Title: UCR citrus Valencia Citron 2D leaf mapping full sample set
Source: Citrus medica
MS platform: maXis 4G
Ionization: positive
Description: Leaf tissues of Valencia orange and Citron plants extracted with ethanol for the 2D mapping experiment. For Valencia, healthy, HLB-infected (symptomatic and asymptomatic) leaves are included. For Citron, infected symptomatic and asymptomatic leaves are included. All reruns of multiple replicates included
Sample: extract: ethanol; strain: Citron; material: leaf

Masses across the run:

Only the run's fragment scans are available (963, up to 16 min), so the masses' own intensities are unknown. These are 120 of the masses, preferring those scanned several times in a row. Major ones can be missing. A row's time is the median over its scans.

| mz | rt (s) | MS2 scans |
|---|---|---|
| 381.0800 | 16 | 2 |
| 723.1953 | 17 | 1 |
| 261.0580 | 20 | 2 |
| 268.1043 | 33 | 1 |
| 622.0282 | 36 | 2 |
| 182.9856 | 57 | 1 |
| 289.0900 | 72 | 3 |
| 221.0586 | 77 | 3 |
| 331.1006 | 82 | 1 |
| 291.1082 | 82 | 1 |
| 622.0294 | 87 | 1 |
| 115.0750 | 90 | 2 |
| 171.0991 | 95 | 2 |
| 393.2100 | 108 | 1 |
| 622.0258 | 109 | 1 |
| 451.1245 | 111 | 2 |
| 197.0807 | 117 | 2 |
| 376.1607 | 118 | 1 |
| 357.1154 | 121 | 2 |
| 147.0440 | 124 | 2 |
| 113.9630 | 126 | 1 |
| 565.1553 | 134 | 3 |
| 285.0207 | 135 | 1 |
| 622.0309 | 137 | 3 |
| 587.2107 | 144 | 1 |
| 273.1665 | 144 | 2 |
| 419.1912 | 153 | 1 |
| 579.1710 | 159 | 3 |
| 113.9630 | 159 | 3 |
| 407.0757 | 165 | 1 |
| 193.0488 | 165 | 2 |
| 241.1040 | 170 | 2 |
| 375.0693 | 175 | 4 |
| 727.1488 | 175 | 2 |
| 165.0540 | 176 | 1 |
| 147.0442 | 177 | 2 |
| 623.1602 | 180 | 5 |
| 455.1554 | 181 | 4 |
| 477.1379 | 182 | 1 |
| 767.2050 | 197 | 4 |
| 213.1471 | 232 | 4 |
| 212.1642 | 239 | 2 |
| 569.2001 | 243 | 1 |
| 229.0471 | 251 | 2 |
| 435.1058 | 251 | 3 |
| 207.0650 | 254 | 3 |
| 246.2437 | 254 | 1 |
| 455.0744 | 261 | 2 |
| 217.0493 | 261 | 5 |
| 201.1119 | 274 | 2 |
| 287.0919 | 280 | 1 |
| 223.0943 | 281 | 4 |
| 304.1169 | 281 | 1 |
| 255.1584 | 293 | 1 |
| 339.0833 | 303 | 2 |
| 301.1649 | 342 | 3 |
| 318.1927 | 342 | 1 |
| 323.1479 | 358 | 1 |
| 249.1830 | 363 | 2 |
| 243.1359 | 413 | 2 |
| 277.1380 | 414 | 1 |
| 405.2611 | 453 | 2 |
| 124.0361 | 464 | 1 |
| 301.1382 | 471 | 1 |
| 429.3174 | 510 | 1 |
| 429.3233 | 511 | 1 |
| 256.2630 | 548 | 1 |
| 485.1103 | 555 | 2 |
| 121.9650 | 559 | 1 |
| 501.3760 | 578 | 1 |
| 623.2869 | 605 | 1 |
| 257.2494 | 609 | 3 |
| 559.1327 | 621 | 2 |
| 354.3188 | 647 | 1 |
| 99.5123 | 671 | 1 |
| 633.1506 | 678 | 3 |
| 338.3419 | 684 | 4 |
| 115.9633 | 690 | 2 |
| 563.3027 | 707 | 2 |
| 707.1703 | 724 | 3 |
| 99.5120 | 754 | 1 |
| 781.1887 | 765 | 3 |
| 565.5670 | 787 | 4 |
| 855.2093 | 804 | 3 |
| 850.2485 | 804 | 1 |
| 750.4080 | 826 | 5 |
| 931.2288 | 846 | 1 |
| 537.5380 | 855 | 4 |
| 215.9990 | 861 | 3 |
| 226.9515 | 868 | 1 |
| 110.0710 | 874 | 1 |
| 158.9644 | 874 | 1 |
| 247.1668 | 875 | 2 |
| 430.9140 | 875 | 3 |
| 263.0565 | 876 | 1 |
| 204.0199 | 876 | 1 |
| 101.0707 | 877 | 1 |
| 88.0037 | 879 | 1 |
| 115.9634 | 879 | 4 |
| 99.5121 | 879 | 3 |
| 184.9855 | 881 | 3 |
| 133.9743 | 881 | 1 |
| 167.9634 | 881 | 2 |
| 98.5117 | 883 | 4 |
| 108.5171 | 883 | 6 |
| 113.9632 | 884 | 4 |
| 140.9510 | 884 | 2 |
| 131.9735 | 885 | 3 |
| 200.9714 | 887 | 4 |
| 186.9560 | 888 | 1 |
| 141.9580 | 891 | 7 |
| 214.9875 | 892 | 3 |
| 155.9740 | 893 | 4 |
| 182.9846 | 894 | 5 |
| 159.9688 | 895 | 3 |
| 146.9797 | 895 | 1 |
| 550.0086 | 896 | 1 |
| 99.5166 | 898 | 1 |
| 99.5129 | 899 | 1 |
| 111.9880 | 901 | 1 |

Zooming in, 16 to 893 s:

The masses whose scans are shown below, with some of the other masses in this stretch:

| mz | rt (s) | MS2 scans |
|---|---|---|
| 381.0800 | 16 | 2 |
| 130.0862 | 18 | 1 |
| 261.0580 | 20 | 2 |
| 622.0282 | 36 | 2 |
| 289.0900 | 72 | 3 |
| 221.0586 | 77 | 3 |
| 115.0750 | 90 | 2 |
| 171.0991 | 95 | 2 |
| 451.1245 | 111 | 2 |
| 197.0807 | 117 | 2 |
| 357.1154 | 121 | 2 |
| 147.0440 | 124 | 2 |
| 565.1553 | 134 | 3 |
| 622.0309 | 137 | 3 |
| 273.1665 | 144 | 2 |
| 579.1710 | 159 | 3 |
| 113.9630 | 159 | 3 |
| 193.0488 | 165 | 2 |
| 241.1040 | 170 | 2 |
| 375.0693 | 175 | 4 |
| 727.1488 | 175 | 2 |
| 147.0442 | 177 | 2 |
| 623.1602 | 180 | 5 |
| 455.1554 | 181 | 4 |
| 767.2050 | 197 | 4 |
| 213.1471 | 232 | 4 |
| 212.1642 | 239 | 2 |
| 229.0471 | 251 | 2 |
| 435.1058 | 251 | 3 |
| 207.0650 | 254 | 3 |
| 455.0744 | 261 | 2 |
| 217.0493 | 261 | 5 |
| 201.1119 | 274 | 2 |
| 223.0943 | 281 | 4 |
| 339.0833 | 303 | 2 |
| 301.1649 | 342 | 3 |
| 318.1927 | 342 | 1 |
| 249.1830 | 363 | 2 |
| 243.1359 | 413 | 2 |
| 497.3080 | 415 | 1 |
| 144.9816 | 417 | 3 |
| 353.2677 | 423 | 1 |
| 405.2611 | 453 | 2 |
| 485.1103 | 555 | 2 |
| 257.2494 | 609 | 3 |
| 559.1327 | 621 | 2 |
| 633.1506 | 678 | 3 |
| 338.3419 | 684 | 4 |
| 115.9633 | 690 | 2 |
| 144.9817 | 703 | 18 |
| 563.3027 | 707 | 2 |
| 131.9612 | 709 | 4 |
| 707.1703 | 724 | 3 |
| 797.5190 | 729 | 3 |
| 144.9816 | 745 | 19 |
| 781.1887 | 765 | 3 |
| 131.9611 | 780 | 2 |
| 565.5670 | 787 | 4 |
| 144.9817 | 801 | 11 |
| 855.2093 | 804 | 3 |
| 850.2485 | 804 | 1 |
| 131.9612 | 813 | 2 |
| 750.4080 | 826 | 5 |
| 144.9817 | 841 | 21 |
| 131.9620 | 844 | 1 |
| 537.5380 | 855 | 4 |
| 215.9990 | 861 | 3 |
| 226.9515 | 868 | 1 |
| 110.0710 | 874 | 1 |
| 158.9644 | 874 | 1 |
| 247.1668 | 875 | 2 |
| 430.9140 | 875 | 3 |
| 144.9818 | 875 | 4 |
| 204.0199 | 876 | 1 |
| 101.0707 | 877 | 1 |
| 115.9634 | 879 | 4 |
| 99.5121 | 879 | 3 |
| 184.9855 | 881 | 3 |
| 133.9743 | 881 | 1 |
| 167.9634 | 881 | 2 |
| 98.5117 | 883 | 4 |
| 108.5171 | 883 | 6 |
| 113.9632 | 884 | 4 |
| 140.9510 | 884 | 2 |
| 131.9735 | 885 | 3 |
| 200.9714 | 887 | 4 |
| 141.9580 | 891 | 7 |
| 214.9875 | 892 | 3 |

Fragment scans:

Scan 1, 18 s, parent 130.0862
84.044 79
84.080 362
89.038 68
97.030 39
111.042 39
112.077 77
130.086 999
Ion C6H12NO2+, likely [M+H]+ of C6H11NO2; structure open. This scan alone may not settle the call.
Peak assignments: 130.086 precursor; 84.080 C5H10N+ (loss of CH2O2); 84.044 C4H6NO+ (loss of C2H6O)

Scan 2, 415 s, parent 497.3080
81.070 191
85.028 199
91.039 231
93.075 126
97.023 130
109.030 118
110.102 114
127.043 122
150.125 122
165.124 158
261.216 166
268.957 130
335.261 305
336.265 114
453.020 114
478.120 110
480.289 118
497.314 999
No confident formula. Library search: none.

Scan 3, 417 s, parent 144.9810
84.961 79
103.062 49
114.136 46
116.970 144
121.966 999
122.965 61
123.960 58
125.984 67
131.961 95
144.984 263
Reads as inorganic or metal-containing ion.

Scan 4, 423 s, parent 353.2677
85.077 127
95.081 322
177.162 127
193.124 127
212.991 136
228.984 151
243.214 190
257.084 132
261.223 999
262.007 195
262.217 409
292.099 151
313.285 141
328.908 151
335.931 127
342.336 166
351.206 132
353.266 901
Ion formula probably C21H37O4+. Much of the strong signal is not assigned to this ion.

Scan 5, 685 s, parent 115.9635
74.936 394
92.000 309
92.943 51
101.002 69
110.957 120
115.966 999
Reads as inorganic or metal-containing ion. This scan alone may not settle the call.

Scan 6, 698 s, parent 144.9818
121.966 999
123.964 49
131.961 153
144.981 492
Reads as inorganic or metal-containing ion.

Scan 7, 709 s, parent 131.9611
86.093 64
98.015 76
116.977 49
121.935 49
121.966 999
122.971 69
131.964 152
Reads as inorganic or metal-containing ion.

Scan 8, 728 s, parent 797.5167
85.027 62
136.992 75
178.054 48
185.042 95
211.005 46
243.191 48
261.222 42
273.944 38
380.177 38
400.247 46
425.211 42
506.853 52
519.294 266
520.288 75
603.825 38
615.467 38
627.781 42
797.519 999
Ion formula probably C45H74NaO10+.

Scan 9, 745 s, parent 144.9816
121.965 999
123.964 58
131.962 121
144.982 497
Reads as inorganic or metal-containing ion.

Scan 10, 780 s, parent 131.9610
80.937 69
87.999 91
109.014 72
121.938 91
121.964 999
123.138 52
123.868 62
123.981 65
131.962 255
Reads as inorganic or metal-containing ion.

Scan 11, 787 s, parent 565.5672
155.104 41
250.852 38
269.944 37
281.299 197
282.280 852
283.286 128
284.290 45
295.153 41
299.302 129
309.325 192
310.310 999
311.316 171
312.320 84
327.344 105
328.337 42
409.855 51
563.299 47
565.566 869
Likely N-[2-(hexadecanoylamino)ethyl]octadecanamide, CCCCCCCCCCCCCCCCCC(=O)NCCNC(=O)CCCCCCCCCCCCCCC or a close isomer (C36H72N2O2, [M+H]+). This scan alone may not settle the call.
Peak assignments: 565.566 precursor; 310.310 C20H40NO+; 309.325 C20H41N2+; 282.280 C18H36NO+

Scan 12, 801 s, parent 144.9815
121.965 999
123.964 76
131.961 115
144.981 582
Reads as inorganic or metal-containing ion.

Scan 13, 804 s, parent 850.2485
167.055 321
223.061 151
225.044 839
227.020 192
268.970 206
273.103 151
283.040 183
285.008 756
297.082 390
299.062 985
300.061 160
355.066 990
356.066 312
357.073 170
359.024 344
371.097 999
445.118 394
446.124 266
Reads as siloxane background ion. This scan alone may not settle the call.

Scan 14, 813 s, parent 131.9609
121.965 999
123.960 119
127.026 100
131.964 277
Reads as inorganic or metal-containing ion. This scan alone may not settle the call.

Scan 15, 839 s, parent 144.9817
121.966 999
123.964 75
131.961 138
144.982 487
Reads as inorganic or metal-containing ion.

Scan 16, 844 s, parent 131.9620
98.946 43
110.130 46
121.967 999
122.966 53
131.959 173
Reads as inorganic or metal-containing ion. This scan alone may not settle the call.

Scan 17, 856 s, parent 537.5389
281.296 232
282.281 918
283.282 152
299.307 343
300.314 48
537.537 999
The ion is C34H69N2O2+. This scan alone may not settle the call.

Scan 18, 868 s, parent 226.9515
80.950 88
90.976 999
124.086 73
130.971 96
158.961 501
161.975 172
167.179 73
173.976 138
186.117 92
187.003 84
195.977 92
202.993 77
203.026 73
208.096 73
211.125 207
Reads as salt cluster ion. This scan alone may not settle the call.

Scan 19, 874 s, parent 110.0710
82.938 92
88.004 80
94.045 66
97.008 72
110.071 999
Ion C5H8N3+, likely [M+H]+ of C5H7N3; structure open.

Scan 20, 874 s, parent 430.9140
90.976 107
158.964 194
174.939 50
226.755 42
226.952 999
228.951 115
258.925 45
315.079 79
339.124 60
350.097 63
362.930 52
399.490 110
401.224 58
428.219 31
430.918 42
Reads as salt cluster ion.

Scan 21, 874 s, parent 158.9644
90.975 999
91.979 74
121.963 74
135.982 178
Reads as salt cluster ion. This scan alone may not settle the call.

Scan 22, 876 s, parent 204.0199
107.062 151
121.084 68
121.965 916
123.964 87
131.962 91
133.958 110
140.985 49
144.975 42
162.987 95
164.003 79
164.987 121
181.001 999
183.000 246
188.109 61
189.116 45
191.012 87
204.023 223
Probably not a sample metabolite as such: iron adduct ion, FeC5H12N2O3+. This scan alone may not settle the call.

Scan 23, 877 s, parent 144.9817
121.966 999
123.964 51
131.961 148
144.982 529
Reads as inorganic or metal-containing ion.

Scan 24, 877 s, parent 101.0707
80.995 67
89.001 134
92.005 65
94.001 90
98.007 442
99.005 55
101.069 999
The ion is C4H9N2O+. This scan alone may not settle the call.

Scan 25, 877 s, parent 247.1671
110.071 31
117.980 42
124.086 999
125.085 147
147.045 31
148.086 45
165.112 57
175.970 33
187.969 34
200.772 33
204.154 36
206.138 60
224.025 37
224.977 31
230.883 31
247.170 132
The ion is C12H19N6+. This scan alone may not settle the call.
Peak assignments: 206.138 C10H16N5+ (loss of C2H3N); 165.112 C8H13N4+ (loss of C4H6N2); 148.086 C8H10N3+ (loss of C4H9N3); 124.086 C6H10N3+

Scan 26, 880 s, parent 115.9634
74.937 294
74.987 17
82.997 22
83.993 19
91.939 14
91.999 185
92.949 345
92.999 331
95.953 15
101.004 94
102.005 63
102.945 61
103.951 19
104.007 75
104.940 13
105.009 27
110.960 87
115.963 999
Reads as inorganic or metal-containing ion. This scan alone may not settle the call.

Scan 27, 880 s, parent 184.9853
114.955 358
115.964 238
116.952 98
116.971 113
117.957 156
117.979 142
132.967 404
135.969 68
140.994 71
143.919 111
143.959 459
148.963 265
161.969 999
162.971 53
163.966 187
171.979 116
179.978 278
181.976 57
Reads as inorganic or metal-containing ion.

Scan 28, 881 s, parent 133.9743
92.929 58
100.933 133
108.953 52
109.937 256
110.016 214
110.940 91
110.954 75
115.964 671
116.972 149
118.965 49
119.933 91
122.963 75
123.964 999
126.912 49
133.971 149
Reads as inorganic or metal-containing ion.

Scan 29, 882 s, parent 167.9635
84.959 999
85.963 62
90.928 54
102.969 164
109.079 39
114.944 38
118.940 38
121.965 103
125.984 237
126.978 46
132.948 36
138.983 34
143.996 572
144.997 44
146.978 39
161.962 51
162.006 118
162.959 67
Reads as inorganic or metal-containing ion.

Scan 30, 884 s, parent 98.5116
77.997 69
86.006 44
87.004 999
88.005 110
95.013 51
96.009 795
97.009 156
No confident formula. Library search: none.

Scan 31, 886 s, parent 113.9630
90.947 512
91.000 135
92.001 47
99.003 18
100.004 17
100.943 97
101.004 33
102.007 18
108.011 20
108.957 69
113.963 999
Probably not a sample metabolite as such: iron adduct ion, FeC2H4NO+. This scan alone may not settle the call.

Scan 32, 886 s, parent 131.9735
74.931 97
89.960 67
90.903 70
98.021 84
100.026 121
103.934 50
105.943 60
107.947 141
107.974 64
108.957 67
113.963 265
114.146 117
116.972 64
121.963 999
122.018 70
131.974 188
Probably not a sample metabolite as such: iron adduct ion, FeC2H6NO2+. This scan alone may not settle the call.

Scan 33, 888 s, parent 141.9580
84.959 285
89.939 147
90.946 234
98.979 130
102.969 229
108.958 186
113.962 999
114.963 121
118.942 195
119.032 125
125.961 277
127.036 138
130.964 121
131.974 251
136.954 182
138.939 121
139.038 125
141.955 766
Reads as inorganic or metal-containing ion. This scan alone may not settle the call.

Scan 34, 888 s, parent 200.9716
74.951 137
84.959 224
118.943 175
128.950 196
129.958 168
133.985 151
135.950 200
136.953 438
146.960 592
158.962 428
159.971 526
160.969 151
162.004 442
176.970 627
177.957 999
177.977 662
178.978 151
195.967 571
Reads as inorganic or metal-containing ion.

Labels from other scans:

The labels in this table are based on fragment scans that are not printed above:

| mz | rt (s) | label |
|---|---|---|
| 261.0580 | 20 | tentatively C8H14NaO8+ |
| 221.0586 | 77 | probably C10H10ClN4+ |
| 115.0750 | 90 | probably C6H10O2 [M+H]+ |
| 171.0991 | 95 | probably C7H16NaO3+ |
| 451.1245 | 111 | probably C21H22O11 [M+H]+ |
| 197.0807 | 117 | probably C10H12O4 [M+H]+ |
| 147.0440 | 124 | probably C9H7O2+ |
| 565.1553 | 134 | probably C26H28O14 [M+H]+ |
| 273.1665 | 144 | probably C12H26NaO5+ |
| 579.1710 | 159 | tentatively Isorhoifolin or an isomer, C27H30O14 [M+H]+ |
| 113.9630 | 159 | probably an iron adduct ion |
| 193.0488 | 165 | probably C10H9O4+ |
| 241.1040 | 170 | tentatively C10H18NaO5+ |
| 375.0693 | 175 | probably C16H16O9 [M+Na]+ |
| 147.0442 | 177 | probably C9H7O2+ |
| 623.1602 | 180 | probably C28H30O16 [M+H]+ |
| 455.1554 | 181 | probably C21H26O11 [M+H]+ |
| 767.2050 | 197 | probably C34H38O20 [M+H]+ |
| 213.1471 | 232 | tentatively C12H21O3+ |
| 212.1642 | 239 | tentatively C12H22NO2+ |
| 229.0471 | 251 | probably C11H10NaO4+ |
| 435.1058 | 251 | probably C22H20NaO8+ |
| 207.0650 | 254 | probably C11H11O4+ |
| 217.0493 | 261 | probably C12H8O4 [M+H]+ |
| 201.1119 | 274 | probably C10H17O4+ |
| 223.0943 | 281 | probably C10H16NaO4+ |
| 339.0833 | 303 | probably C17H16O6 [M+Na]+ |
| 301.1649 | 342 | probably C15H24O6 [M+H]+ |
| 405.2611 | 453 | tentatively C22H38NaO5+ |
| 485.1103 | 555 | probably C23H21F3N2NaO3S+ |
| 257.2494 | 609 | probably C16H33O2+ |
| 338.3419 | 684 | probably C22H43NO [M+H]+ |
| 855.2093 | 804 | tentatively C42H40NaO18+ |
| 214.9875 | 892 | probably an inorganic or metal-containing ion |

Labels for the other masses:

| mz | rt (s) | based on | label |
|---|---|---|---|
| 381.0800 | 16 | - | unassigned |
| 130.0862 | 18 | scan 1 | probably C6H11NO2 [M+H]+ |
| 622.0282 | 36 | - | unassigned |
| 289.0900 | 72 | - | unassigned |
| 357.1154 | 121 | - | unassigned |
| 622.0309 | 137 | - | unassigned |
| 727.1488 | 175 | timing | probably [2M+Na]+ of the molecule that gives 375.0693 (C16H16O9) |
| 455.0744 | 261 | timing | probably [2M+Na]+ of the molecule that gives 217.0493 (C12H8O4) |
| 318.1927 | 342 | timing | probably [M+NH4]+ of the molecule that gives 301.1649 (C15H24O6) |
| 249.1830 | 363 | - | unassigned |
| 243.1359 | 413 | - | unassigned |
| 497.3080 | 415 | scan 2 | unassigned |
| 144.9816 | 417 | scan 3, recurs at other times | probably an inorganic or metal-containing ion (perhaps background, or a peak's tail) |
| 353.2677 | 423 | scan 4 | tentatively C21H37O4+ (the spectrum may be mixed) |
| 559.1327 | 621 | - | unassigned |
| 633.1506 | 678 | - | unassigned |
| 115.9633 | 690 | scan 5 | probably an inorganic or metal-containing ion |
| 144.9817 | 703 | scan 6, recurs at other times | probably an inorganic or metal-containing ion (perhaps background, or a peak's tail) |
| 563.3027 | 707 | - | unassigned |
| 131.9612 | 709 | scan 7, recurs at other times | probably an inorganic or metal-containing ion (perhaps background, or a peak's tail) |
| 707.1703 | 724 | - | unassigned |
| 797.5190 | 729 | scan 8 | tentatively C45H74NaO10+ |
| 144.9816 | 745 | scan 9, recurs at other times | probably an inorganic or metal-containing ion (perhaps background, or a peak's tail) |
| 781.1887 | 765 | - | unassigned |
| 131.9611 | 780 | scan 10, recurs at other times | probably an inorganic or metal-containing ion (perhaps background, or a peak's tail) |
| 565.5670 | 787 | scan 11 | likely N-[2-(hexadecanoylamino)ethyl]octadecanamide or an isomer, C36H72N2O2 [M+H]+, usually a lab contaminant |
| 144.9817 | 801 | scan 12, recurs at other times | probably an inorganic or metal-containing ion (perhaps background, or a peak's tail) |
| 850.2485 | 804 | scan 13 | probably a siloxane background ion |
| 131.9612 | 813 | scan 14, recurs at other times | probably an inorganic or metal-containing ion (perhaps background, or a peak's tail) |
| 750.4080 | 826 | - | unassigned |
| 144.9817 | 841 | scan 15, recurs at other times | probably an inorganic or metal-containing ion (perhaps background, or a peak's tail) |
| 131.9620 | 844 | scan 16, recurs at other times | probably an inorganic or metal-containing ion (perhaps background, or a peak's tail) |
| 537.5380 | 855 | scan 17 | probably C34H69N2O2+ |
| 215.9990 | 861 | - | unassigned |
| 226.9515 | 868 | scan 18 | probably a salt cluster ion |
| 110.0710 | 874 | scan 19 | probably C5H7N3 [M+H]+ |
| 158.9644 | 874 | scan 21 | probably a salt cluster ion |
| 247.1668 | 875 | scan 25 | probably C12H19N6+ |
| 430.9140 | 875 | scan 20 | probably a salt cluster ion |
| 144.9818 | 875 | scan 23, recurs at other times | probably an inorganic or metal-containing ion (perhaps background, or a peak's tail) |
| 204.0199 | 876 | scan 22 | probably an iron adduct ion |
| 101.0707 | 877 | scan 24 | probably C4H9N2O+ |
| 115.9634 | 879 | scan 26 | probably an inorganic or metal-containing ion |
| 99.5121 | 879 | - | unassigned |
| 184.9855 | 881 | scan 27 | probably an inorganic or metal-containing ion |
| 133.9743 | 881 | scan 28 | probably an inorganic or metal-containing ion |
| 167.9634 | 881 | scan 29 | probably an inorganic or metal-containing ion |
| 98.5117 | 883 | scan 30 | unassigned |
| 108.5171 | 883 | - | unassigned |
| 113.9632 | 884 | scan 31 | probably an iron adduct ion |
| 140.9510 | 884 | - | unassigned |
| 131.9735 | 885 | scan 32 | probably an iron adduct ion |
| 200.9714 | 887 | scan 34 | probably an inorganic or metal-containing ion |
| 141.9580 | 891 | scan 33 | probably an inorganic or metal-containing ion |

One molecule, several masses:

- At 175 s, 2 masses probably come from one molecule, C16H16O9: 375.0693 [M+Na]+ and 727.1488 [2M+Na]+.
- At 261 s, 2 masses probably come from one molecule, C12H8O4: 217.0493 [M+H]+ and 455.0744 [2M+Na]+.
- At 342 s, 2 masses probably come from one molecule, C15H24O6: 301.1649 [M+H]+ and 318.1927 [M+NH4]+.